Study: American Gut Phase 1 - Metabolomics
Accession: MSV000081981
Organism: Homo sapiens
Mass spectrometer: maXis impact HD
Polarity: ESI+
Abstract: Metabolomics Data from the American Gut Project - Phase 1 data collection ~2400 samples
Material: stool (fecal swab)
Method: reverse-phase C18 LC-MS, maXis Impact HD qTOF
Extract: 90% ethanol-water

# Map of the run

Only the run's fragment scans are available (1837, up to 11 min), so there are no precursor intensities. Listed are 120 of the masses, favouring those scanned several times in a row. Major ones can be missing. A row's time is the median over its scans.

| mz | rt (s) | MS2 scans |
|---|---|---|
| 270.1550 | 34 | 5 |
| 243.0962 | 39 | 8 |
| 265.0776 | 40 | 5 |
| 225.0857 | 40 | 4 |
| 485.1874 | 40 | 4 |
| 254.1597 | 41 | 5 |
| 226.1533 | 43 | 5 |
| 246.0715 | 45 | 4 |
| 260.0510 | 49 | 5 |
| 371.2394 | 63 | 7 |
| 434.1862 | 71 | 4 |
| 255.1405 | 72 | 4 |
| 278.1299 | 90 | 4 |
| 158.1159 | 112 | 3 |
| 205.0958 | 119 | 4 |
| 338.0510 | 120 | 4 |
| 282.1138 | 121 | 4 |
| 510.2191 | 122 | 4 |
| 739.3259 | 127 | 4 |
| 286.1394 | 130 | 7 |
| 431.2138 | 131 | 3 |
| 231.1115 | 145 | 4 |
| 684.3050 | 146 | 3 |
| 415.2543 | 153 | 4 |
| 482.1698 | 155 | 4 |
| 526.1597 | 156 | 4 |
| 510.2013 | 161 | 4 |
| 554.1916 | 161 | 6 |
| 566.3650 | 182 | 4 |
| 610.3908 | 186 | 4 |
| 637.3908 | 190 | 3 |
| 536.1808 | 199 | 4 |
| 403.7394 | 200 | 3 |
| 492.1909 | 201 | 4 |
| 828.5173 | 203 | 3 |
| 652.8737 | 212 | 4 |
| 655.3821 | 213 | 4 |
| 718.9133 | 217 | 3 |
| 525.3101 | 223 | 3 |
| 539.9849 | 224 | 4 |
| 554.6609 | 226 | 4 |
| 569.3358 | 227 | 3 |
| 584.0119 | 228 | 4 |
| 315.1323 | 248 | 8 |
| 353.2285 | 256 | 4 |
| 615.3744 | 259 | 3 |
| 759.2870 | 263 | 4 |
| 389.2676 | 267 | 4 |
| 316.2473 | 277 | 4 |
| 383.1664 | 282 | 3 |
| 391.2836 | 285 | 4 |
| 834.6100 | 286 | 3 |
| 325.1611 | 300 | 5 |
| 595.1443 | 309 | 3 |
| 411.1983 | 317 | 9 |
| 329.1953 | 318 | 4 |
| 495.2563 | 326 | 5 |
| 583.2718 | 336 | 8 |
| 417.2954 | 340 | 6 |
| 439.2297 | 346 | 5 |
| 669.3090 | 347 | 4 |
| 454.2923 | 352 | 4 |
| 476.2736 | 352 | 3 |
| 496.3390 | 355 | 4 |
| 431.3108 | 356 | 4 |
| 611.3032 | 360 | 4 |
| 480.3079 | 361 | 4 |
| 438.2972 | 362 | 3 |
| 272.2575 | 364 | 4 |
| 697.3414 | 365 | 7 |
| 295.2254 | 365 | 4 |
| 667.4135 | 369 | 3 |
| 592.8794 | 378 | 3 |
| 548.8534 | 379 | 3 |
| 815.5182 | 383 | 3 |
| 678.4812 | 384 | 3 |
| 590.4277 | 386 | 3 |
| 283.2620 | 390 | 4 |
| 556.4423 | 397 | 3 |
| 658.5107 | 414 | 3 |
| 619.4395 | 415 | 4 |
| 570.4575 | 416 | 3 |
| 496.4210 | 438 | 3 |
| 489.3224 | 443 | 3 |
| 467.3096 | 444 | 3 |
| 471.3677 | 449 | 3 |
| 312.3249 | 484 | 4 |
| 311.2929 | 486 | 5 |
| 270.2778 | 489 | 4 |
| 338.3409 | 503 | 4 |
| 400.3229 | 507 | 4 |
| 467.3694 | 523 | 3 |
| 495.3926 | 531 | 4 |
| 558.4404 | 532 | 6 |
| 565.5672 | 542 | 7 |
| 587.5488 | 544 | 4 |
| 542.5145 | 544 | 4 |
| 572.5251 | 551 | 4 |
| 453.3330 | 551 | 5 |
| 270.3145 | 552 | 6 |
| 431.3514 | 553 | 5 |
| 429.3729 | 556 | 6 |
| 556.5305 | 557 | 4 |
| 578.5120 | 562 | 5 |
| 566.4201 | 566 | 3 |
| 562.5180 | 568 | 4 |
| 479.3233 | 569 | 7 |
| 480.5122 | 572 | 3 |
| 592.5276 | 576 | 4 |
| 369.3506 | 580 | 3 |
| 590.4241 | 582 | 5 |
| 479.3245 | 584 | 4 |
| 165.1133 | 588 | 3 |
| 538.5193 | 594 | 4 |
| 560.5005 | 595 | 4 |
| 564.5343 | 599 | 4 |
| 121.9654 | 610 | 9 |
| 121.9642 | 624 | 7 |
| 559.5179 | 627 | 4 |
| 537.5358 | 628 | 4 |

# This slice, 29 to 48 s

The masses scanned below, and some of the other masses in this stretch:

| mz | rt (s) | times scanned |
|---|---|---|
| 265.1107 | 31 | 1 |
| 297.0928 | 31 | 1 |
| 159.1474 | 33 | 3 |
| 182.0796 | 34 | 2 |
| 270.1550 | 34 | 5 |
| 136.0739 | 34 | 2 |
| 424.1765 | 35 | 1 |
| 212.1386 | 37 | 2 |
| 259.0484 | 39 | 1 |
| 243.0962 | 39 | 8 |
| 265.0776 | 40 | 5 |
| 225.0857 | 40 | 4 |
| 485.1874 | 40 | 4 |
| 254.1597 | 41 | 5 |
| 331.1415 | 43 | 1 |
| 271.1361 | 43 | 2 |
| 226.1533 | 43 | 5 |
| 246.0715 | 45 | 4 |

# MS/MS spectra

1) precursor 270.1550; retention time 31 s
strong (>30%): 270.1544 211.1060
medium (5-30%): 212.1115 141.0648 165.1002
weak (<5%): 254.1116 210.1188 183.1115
C11H20N5O3+; most likely C11H19N5O3 as [M+H]+. No structure assigned.
Assigned peaks: m/z 141.0648 C6H9N2O2+; m/z 183.1115 C9H15N2O2+ loss of C2H5N3O; m/z 270.1544 C11H20N5O3+ (precursor)
Ranked candidates for C11H19N5O3 [M+H]+: N=C(N)NCCCC1NC(=O)C2CC(O)CN2C1=O (in silico), p=0.15; NC(N)=NCCCC1NC2CCC(C(=O)O)N2C1=O (in silico), p=0.03; not listed, p=0.82

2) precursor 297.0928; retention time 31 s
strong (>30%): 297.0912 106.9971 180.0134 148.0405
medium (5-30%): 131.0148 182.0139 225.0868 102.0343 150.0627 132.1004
Best ion formula, uncertain: C10H21N2O4S2+. A better scan would help confirm this.

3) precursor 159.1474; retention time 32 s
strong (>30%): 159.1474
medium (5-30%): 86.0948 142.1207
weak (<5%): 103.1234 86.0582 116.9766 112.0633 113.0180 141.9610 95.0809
Losses from the precursor: NH3 to 142.1207. Small ions: 103.1234 C5H15N2+.

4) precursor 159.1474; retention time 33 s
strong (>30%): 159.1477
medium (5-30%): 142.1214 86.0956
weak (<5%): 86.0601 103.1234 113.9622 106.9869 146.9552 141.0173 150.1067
C8H19N2O+; most likely C8H18N2O as [M+H]+. No structure assigned.
Assigned peaks: m/z 86.0601 C4H8NO+ loss of C4H11N; m/z 86.0956 C5H12N+ loss of C3H7NO; m/z 103.1234 C5H15N2+ loss of C3H4O; m/z 142.1214 C8H16NO+ loss of NH3; m/z 159.1477 C8H19N2O+ (precursor)

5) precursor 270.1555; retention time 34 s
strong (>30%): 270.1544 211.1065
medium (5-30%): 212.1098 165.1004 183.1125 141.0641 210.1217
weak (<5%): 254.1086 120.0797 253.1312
C11H20N5O3+; most likely C11H19N5O3 as [M+H]+. No structure assigned.
Assigned peaks: m/z 165.1004 C7H11N5+•; m/z 183.1125 C9H15N2O2+ loss of C2H5N3O; m/z 211.1065 C10H15N2O3+ loss of CH5N3; m/z 270.1544 C11H20N5O3+ (precursor)
Ranked candidates for C11H19N5O3 [M+H]+: N=C(N)NCCCC1NC(=O)C2CC(O)CN2C1=O (in silico), p=0.15; NC(N)=NCCCC1NC2CCC(C(=O)O)N2C1=O (in silico), p=0.03; not listed, p=0.82

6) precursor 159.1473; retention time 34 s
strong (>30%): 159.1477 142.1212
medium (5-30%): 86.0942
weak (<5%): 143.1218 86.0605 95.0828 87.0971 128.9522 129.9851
Losses from the precursor: NH3 to 142.1212.

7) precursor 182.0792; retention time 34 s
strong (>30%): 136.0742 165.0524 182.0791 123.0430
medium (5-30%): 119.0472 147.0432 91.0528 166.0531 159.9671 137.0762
Losses from the precursor: NH3 to 165.0524, CH2O2 to 136.0742.

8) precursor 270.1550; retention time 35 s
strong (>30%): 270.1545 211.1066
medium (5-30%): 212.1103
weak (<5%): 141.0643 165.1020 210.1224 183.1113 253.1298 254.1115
C11H20N5O3+; most likely C11H19N5O3 as [M+H]+. No structure assigned.
Assigned peaks: m/z 165.1020 C9H13N2O+; m/z 210.1224 C10H16N3O2+ loss of CH4N2O; m/z 211.1066 C10H15N2O3+ loss of CH5N3; m/z 270.1545 C11H20N5O3+ (precursor)
Ranked candidates for C11H19N5O3 [M+H]+: N=C(N)NCCCC1NC(=O)C2CC(O)CN2C1=O (in silico), p=0.15; NC(N)=NCCCC1NC2CCC(C(=O)O)N2C1=O (in silico), p=0.03; not listed, p=0.82

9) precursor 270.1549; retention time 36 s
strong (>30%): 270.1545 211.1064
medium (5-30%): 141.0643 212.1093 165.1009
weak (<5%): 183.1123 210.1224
C11H20N5O3+; most likely C11H19N5O3 as [M+H]+. No structure assigned.
Assigned peaks: m/z 183.1123 C9H15N2O2+ loss of C2H5N3O; m/z 210.1224 C10H16N3O2+ loss of CH4N2O; m/z 211.1064 C10H15N2O3+ loss of CH5N3; m/z 270.1545 C11H20N5O3+ (precursor)
Ranked candidates for C11H19N5O3 [M+H]+: N=C(N)NCCCC1NC(=O)C2CC(O)CN2C1=O (in silico), p=0.15; NC(N)=NCCCC1NC2CCC(C(=O)O)N2C1=O (in silico), p=0.03; not listed, p=0.82

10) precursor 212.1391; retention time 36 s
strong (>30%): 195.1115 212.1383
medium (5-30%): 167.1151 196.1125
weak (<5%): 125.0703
Ion formula C10H18N3O2+; adduct and structure open. A better scan would help confirm this.
Assigned peaks: m/z 195.1115 C10H15N2O2+ loss of NH3; m/z 212.1383 C10H18N3O2+ (precursor)
Ranked candidates for C10H17N3O2 [M+H]+: NCCCC1NC(=O)C2CCCN2C1=O, p=0.25; not listed, p=0.75

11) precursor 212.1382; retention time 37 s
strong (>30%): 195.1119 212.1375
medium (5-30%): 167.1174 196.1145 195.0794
Ion formula C10H18N3O2+; adduct and structure open. A better scan would help confirm this.
Assigned peaks: m/z 167.1174 C9H15N2O+ loss of CH3NO; m/z 195.1119 C10H15N2O2+ loss of NH3; m/z 212.1375 C10H18N3O2+ (precursor)
Ranked candidates for C10H17N3O2 [M+H]+: NCCCC1NC(=O)C2CCCN2C1=O, p=0.23; not listed, p=0.77

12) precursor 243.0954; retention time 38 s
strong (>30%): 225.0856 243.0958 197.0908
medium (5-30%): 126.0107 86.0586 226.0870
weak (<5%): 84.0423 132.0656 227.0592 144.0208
Best ion formula, uncertain: C8H16N2NaO5+. Another ion of the same compound would help confirm this.

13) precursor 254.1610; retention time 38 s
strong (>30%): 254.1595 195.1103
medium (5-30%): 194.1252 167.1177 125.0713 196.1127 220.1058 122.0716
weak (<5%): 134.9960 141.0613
[M+H]+ of C11H19N5O2; a weak lead is Verpacamide A, NC(N)=NCCCC1NC(=O)C2CCCN2C1=O or something close to it. A better scan would help confirm this.
Assigned peaks: m/z 122.0716 C6H8N3+; m/z 125.0713 C6H9N2O+; m/z 167.1177 C9H15N2O+ loss of C2H5N3O; m/z 195.1103 C8H13N5O+•; m/z 254.1595 C11H20N5O2+ (precursor)

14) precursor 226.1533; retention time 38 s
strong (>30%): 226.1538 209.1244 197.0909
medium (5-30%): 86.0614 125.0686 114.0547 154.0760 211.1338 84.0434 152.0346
Best ion formula, uncertain: C11H20N3O2+. A better scan would help confirm this.

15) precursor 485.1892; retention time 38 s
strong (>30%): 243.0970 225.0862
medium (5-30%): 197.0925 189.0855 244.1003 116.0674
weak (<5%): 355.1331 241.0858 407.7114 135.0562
Ion formula C20H29N4O10+; adduct and structure open.
Assigned peaks: m/z 189.0855 C7H13N2O4+; m/z 197.0925 C9H13N2O3+; m/z 225.0862 C10H13N2O4+; m/z 241.0858 C15H13O3+; m/z 243.0970 C10H15N2O5+; m/z 355.1331 C12H23N2O10+

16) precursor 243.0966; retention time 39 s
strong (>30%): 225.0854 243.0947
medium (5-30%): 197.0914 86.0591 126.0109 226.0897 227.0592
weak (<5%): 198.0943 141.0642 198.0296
Best ion formula, uncertain: C10H15N2O5+. Another ion of the same compound would help confirm this.
Assigned peaks: m/z 86.0591 C4H8NO+; m/z 197.0914 C9H13N2O3+ loss of CH2O2; m/z 225.0854 C10H13N2O4+ loss of H2O; m/z 243.0947 C10H15N2O5+ (precursor)

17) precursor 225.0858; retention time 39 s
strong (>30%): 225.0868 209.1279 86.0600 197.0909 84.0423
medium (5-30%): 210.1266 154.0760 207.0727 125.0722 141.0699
Best ion formula, uncertain: C10H13N2O4+.

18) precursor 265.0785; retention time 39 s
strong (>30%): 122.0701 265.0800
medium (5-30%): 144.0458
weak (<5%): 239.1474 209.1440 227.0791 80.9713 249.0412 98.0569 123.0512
C10H14N2NaO5+; most likely C10H14N2O5 as [M+Na]+. No structure assigned. Another ion of the same compound would help confirm this.
Assigned peaks: m/z 98.0569 C3H9NNaO+; m/z 265.0800 C10H14N2NaO5+ (precursor)

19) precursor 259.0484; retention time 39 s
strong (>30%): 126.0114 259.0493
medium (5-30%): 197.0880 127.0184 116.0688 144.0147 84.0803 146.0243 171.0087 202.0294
C8H11N4O4S+; most likely C8H10N4O4S as [M+H]+. No structure assigned. A better scan would help confirm this.
Assigned peaks: m/z 84.0803 C5H10N+; m/z 126.0114 C4H4N3S+; m/z 171.0087 C5H5N3O2S+•; m/z 259.0493 C8H11N4O4S+ (precursor)
Ranked candidates for C8H10N4O4S [M+H]+: CON=C(C(=O)NCC(=O)O)c1csc(N)n1 (in silico), p=0.14; not listed, p=0.86

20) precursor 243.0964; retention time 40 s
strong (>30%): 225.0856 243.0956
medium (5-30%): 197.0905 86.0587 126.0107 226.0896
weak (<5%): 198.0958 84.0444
Appears at about the same time as scan 18, and together they fit one molecule, C10H14N2O5, as [M+Na]+ there and [M+H]+ here. That would make the ion C10H15N2O5+.
Assigned peaks: m/z 84.0444 C4H6NO+; m/z 197.0905 C9H13N2O3+ loss of CH2O2; m/z 225.0856 C10H13N2O4+ loss of H2O; m/z 243.0956 C10H15N2O5+ (precursor)
Ranked candidates for C10H14N2O5 [M+H]+: O=C(O)CCC1NC(=O)C2CC(O)CN2C1=O (in silico), p=0.21; not listed, p=0.79

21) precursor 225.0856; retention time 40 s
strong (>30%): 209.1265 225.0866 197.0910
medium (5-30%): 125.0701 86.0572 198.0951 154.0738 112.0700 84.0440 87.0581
Best ion formula, uncertain: C10H13N2O4+.

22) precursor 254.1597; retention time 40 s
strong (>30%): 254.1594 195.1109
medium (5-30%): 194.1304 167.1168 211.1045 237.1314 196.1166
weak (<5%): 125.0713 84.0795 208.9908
Best ion formula, uncertain: C11H20N5O2+. This spectrum alone may not be enough to confirm it.
Assigned peaks: m/z 125.0713 C6H9N2O+; m/z 167.1168 C9H15N2O+ loss of C2H5N3O; m/z 195.1109 C8H13N5O+•; m/z 254.1594 C11H20N5O2+ (precursor)
Ranked candidates for C11H19N5O2 [M+H]+: Verpacamide A, NC(N)=NCCCC1NC(=O)C2CCCN2C1=O, p=0.35; not listed, p=0.65

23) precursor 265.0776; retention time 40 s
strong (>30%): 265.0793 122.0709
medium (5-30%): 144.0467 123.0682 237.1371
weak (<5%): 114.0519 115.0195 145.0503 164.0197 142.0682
C10H14N2NaO5+; most likely C10H14N2O5 as [M+Na]+. No structure assigned. Another ion of the same compound would help confirm this.
Assigned peaks: m/z 114.0519 C3H9NNaO2+; m/z 123.0682 C7H9NO+•; m/z 265.0793 C10H14N2NaO5+ (precursor)

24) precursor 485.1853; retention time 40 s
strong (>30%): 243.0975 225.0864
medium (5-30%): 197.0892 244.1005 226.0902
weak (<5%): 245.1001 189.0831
Appears at about the same time as scan 18, and the two masses fit one molecule, C10H14N2O5, as [M+Na]+ there and [2M+H]+ here. The ion is then C20H29N4O10+.
Assigned peaks: m/z 225.0864 C10H13N2O4+; m/z 243.0975 C10H15N2O5+

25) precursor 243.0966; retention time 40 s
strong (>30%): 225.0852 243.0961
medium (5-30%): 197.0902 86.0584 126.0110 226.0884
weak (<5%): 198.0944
Appears at about the same time as scan 18, and together they fit one molecule, C10H14N2O5, as [M+Na]+ there and [M+H]+ here. So this ion is probably C10H15N2O5+.
Assigned peaks: m/z 225.0852 C10H13N2O4+ loss of H2O; m/z 243.0961 C10H15N2O5+ (precursor)

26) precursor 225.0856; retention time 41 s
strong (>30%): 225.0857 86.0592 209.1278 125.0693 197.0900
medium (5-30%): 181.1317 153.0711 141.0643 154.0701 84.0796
Ion formula C10H13N2O4+; adduct and structure open. A better scan would help confirm this.

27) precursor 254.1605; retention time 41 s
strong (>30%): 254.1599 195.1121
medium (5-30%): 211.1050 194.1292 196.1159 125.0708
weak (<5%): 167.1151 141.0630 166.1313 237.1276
C11H20N5O2+; most likely C11H19N5O2 as [M+H]+. No structure assigned. A better scan would help confirm this.
Assigned peaks: m/z 125.0708 C6H9N2O+; m/z 194.1292 C10H16N3O+ loss of CH4N2O; m/z 195.1121 C10H15N2O2+ loss of CH5N3; m/z 211.1050 C8H13N5O2+•; m/z 254.1599 C11H20N5O2+ (precursor)
Ranked candidates for C11H19N5O2 [M+H]+: Verpacamide A, NC(N)=NCCCC1NC(=O)C2CCCN2C1=O, p=0.41; not listed, p=0.59

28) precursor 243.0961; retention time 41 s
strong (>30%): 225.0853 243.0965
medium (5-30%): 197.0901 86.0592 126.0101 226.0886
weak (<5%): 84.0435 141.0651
Appears at about the same time as scan 18, and together they fit one molecule, C10H14N2O5, as [M+Na]+ there and [M+H]+ here. That would make the ion C10H15N2O5+.
Assigned peaks: m/z 86.0592 C4H8NO+; m/z 225.0853 C10H13N2O4+ loss of H2O; m/z 243.0965 C10H15N2O5+ (precursor)
Ranked candidates for C10H14N2O5 [M+H]+: O=C(O)CCC1NC(=O)C2CC(O)CN2C1=O (in silico), p=0.21; not listed, p=0.79

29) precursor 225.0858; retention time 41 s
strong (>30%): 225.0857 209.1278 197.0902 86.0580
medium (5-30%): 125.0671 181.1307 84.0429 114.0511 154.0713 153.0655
Ion formula C10H13N2O4+; adduct and structure open. A better scan would help confirm this.

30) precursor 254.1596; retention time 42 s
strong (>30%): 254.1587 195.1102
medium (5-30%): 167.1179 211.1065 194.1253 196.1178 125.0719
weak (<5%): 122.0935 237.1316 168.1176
Small ions: 167.1179 C9H15N2O+. Formula candidates: C10H24NO6+ 0.25.

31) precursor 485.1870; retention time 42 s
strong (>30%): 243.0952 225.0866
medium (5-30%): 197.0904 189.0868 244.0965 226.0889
Comes out with scan 18, and the two masses fit one molecule, C10H14N2O5, as [M+Na]+ there and [2M+H]+ here. The ion is then C20H29N4O10+.
Assigned peaks: m/z 189.0868 C7H13N2O4+; m/z 197.0904 C9H13N2O3+; m/z 225.0866 C10H13N2O4+

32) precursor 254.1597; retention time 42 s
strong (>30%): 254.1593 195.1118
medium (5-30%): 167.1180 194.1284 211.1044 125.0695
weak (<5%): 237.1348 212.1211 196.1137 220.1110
Best ion formula, uncertain: C11H20N5O2+. A better scan would help confirm this.
Assigned peaks: m/z 167.1180 C9H15N2O+ loss of C2H5N3O; m/z 194.1284 C10H16N3O+ loss of CH4N2O; m/z 195.1118 C10H15N2O2+ loss of CH5N3; m/z 237.1348 C11H17N4O2+ loss of NH3; m/z 254.1593 C11H20N5O2+ (precursor)
Ranked candidates for C11H19N5O2 [M+H]+: Verpacamide A, NC(N)=NCCCC1NC(=O)C2CCCN2C1=O, p=0.41; not listed, p=0.59

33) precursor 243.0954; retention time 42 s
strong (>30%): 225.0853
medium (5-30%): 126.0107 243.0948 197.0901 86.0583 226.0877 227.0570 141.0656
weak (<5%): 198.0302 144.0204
Comes out with scan 18, and together they fit one molecule, C10H14N2O5, as [M+Na]+ there and [M+H]+ here. Without that clue: Best ion formula, uncertain: C8H16N2NaO5+. Another ion of the same compound would help confirm this.
Assigned peaks: m/z 141.0656 C6H9N2O2+; m/z 197.0901 C7H14N2NaO3+ loss of CH2O2; m/z 225.0853 C8H14N2NaO4+ loss of H2O; m/z 243.0948 C8H16N2NaO5+ (precursor)

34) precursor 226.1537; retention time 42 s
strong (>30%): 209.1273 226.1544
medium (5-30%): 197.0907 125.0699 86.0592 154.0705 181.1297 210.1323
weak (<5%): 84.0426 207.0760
C11H20N3O2+; most likely C11H19N3O2 as [M+H]+. No structure assigned. A better scan would help confirm this.
Assigned peaks: m/z 86.0592 C4H8NO+; m/z 125.0699 C6H9N2O+; m/z 209.1273 C11H17N2O2+ loss of NH3; m/z 226.1544 C11H20N3O2+ (precursor)

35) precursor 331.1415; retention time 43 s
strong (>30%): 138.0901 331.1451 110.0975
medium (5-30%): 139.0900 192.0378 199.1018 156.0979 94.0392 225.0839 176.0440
Small ions: 94.0392 C4H4N3+.

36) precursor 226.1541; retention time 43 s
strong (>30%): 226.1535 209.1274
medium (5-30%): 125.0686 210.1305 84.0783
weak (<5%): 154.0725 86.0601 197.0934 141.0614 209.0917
C11H20N3O2+; most likely C11H19N3O2 as [M+H]+. No structure assigned. A better scan would help confirm this.
Assigned peaks: m/z 86.0601 C4H8NO+; m/z 209.1274 C11H17N2O2+ loss of NH3; m/z 226.1535 C11H20N3O2+ (precursor)

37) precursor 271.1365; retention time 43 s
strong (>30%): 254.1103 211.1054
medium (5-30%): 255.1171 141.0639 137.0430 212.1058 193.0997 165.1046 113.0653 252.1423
Losses from the precursor: NH3 to 254.1103. Formula candidates: C9H20N4NaO4+ 0.36.

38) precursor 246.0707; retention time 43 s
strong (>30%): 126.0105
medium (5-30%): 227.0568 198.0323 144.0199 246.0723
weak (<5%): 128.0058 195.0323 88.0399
Likely iron adduct ion: FeC10H22OS+.

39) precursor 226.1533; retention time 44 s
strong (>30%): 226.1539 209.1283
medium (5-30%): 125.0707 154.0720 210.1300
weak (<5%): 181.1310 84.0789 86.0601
C11H20N3O2+; most likely C11H19N3O2 as [M+H]+. No structure assigned. A better scan would help confirm this.
Assigned peaks: m/z 86.0601 C4H8NO+; m/z 125.0707 C6H9N2O+; m/z 209.1283 C11H17N2O2+ loss of NH3; m/z 226.1539 C11H20N3O2+ (precursor)

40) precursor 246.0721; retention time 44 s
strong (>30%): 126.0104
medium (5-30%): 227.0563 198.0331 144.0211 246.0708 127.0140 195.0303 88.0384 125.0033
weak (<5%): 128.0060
Likely iron adduct ion: FeC10H22OS+.

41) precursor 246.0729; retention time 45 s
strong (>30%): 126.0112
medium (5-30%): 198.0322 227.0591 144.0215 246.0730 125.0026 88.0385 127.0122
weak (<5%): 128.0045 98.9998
Likely iron adduct ion: FeC10H22OS+.

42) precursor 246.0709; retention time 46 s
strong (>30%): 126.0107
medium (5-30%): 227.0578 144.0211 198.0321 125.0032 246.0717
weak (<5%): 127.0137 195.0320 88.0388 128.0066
Likely iron adduct ion: FeC10H22OS+.

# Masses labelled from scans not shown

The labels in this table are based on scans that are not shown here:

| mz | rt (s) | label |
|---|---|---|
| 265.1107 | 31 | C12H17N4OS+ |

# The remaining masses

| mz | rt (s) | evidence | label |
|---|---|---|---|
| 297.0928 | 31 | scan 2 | tentatively C10H21N2O4S2+ |
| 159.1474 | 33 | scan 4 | probably C8H18N2O [M+H]+ |
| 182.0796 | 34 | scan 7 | unlabelled |
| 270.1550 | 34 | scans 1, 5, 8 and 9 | probably C11H19N5O3 [M+H]+ |
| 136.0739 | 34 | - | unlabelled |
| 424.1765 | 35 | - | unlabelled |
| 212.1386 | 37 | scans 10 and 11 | probably C10H18N3O2+ |
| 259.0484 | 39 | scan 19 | probably C8H10N4O4S [M+H]+ |
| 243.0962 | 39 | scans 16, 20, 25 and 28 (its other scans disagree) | probably C10H14N2O5 [M+H]+ |
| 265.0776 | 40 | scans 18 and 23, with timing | probably [M+Na]+ of the molecule that gives 243.0962 (C10H14N2O5) |
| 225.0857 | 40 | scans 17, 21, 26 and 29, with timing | probably [M+H-H2O]+ of the molecule that gives 243.0962 (C10H14N2O5) |
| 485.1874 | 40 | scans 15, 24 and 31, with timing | probably [2M+H]+ of the molecule that gives 243.0962 (C10H14N2O5) |
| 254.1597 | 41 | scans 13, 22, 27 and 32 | tentatively Verpacamide A or an isomer, C11H19N5O2 [M+H]+ |
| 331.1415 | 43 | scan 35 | unlabelled |
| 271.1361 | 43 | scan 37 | unlabelled |
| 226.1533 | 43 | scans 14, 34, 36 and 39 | probably C11H19N3O2 [M+H]+ |
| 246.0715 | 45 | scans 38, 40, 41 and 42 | probably an iron adduct ion |

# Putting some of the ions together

- At 39 s, 4 masses probably come from one molecule, C10H14N2O5: 243.0962 [M+H]+, 265.0776 [M+Na]+, 225.0857 [M+H-H2O]+ and 485.1874 [2M+H]+.